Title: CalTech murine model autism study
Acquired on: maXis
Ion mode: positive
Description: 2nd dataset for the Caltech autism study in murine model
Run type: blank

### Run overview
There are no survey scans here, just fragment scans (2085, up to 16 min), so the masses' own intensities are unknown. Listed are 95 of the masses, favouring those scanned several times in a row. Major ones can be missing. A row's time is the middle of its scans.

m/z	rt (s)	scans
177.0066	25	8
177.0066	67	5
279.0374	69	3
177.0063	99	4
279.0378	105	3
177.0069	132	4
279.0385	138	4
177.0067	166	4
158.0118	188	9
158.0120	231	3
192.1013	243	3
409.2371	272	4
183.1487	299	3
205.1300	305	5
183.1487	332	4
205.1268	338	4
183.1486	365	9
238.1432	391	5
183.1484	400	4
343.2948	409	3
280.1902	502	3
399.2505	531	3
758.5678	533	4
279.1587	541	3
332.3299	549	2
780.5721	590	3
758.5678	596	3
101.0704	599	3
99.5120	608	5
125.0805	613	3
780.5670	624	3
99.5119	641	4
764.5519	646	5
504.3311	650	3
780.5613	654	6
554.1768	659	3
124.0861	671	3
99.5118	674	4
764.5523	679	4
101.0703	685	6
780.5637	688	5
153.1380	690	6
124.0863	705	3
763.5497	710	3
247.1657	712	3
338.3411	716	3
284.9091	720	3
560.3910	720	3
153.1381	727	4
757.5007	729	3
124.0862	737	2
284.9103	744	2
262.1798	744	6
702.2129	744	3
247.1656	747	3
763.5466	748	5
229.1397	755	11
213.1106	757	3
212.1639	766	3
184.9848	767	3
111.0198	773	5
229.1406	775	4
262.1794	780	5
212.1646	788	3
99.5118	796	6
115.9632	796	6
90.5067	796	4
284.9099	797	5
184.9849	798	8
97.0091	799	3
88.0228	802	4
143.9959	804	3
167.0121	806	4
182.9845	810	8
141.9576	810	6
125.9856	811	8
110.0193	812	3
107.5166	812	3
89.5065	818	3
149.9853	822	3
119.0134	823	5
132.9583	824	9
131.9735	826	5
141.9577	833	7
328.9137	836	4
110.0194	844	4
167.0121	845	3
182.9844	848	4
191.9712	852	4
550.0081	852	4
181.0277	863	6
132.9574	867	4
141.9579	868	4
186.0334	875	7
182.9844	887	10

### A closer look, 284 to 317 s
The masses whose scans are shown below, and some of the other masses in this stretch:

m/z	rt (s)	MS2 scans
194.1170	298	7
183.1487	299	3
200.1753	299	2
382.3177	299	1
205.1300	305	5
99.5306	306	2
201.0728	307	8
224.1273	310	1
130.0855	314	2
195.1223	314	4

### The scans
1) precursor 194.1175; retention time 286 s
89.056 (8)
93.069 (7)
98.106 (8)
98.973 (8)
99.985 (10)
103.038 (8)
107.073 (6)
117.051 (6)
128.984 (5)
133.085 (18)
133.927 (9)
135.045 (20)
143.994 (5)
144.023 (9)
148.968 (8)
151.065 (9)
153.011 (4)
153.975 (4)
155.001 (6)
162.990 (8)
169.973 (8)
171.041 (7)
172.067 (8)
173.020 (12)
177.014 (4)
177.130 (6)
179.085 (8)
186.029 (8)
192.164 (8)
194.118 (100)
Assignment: Likely formula C11H15NO2 ([M+H]+, ion C11H16NO2+).

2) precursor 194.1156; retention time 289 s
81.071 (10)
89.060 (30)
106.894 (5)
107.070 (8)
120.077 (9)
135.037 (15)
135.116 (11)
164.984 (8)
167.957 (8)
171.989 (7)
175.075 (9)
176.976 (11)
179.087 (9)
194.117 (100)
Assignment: Best ion formula, uncertain: C11H16NO2+. A better scan would help confirm this.

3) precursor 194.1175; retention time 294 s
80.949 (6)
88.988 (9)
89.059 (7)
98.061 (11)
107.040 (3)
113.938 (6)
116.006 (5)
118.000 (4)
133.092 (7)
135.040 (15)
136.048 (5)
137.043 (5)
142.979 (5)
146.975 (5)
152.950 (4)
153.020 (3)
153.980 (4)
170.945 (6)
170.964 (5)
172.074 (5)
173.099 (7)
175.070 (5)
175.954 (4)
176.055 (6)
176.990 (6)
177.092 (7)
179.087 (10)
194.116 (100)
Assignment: Best ion formula, uncertain: C11H16NO2+.

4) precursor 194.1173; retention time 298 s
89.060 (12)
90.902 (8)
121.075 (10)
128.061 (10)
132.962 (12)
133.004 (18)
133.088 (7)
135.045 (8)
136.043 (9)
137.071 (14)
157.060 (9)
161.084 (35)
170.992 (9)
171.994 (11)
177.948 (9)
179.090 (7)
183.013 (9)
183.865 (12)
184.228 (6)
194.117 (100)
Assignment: Likely formula C11H15NO2 ([M+H]+, ion C11H16NO2+).

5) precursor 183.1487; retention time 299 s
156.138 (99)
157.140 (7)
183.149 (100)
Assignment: Likely formula C10H18N2O ([M+H]+, ion C10H19N2O+). Estimated probability 0.99.
Assigned peaks: 183.149 C10H19N2O+ (precursor) | 156.138 C9H18NO+ (HCN lost)

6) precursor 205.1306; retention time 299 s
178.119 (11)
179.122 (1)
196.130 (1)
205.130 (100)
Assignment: Ion formula C10H18N2NaO+; adduct and structure open. Estimated probability 0.94.
Assigned peaks: 205.130 C10H18N2NaO+ (precursor) | 178.119 C9H17NNaO+ (HCN lost)

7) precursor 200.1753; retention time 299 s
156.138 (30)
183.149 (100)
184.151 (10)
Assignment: Comes out with scan 5, and together they fit one molecule, C10H18N2O, as [M+H]+ there and [M+NH4]+ here. So this ion is probably C10H22N3O+.
Candidates for C10H18N2O [M+NH4]+, with the chance of each: N-(1-cyano-2-methylpropyl)-2,2-dimethylpropanamide, CC(C)C(C#N)NC(=O)C(C)(C)C, p=8% | N-(2-cyanobutan-2-yl)-2,2-dimethylpropanamide, CCC(C)(C#N)NC(=O)C(C)(C)C, p=8% | N-(1-cyanobutyl)-2,2-dimethylpropanamide, CCCC(C#N)NC(=O)C(C)(C)C, p=6% | N-(1-cyano-2-methylpropyl)-3-methylbutanamide, CC(C)CC(=O)NC(C#N)C(C)C, p=5% | not listed, p=73%
Assigned peaks: 183.149 C10H19N2O+ (NH3 lost) | 156.138 C9H18NO+ (CH4N2 lost)

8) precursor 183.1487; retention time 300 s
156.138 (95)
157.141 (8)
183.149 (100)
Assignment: Ion formula C10H19N2O+; adduct and structure open. Estimated probability 0.97.
Assigned peaks: 183.149 C10H19N2O+ (precursor) | 156.138 C9H18NO+ (HCN lost)

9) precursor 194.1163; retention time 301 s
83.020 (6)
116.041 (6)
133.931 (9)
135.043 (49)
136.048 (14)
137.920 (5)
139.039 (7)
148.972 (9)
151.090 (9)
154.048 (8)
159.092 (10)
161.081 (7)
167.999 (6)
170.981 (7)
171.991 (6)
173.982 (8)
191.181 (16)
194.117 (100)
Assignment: Best ion formula, uncertain: C11H16NO2+. A better scan would help confirm this.

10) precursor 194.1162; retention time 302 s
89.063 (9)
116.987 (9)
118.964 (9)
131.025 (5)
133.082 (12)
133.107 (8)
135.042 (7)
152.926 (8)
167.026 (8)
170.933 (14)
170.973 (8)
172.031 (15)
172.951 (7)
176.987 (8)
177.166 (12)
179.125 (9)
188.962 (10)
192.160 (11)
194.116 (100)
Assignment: Best ion formula, uncertain: C11H16NO2+. A better scan would help confirm this.

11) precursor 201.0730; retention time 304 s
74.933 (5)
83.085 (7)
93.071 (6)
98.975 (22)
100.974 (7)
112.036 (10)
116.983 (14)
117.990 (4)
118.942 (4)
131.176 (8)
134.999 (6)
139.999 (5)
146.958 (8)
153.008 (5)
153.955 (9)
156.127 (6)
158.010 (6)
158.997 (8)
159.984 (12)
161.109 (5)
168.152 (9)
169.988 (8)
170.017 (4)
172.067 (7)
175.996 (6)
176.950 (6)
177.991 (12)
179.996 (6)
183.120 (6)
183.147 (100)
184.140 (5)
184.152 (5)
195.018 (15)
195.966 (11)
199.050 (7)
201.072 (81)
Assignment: No confident match or formula.

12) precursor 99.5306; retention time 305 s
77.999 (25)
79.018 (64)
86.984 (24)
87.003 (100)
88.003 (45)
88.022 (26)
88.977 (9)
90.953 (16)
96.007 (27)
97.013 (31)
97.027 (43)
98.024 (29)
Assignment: Unassigned.

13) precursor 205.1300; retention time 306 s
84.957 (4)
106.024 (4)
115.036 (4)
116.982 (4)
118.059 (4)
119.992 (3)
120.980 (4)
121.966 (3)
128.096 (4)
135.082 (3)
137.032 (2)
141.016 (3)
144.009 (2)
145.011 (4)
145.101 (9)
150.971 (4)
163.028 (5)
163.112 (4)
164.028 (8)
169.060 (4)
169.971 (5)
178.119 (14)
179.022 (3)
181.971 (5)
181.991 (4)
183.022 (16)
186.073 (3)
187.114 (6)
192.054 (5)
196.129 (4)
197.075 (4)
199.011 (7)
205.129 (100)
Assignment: Precursor loses HCN to 178.119.

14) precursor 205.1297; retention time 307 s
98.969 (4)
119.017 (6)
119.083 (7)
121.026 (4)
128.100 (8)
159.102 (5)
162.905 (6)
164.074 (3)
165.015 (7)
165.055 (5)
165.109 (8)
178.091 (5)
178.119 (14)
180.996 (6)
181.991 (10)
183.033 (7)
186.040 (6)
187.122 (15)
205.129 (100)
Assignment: Best ion formula, uncertain: C10H18N2NaO+. A better scan would help confirm this.

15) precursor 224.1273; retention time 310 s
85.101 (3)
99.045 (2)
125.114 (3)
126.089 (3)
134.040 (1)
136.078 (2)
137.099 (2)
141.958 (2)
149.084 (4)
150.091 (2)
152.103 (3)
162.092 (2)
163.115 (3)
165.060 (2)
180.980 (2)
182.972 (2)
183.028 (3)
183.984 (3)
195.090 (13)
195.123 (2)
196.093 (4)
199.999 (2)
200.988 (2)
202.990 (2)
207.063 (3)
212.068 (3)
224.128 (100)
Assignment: Not annotated.

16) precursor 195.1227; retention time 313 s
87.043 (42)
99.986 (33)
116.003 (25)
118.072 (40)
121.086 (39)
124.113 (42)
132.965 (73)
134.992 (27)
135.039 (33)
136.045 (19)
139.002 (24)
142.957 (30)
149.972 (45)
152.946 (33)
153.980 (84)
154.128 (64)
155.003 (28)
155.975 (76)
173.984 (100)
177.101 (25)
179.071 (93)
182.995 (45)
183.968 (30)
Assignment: Unassigned.

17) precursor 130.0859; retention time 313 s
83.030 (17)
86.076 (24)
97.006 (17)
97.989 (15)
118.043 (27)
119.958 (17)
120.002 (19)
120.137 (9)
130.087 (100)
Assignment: Ion formula C6H12NO2+; adduct and structure open.

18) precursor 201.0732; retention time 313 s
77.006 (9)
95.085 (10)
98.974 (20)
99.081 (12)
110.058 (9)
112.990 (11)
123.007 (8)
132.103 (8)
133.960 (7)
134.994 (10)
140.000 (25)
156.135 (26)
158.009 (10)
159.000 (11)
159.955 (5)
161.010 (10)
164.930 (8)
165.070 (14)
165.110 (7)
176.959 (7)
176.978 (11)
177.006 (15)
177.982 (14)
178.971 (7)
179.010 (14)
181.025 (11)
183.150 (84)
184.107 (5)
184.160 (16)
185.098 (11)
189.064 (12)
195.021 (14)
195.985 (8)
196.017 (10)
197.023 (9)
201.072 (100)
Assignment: Not annotated.

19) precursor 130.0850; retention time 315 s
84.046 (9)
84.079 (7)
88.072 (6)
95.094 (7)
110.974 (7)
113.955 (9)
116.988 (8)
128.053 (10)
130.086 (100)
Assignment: Best ion formula, uncertain: C6H12NO2+. A better scan would help confirm this.

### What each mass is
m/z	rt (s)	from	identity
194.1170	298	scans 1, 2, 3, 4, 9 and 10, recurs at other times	probably C11H15NO2 [M+H]+ (perhaps background, or a peak's tail)
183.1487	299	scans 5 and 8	probably C10H18N2O [M+H]+
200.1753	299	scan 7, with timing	probably [M+NH4]+ of the molecule that gives 183.1487 (C10H18N2O)
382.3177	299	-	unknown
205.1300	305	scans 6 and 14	C10H18N2NaO+
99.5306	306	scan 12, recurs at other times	unknown (perhaps background, or a peak's tail)
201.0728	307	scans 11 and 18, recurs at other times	unknown (perhaps background, or a peak's tail)
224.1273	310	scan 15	unknown
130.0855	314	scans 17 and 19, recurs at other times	probably C6H12NO2+ (perhaps background, or a peak's tail)
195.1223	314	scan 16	unknown

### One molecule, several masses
- At 299 s, 2 masses probably come from one molecule, C10H18N2O: 183.1487 [M+H]+ and 200.1753 [M+NH4]+.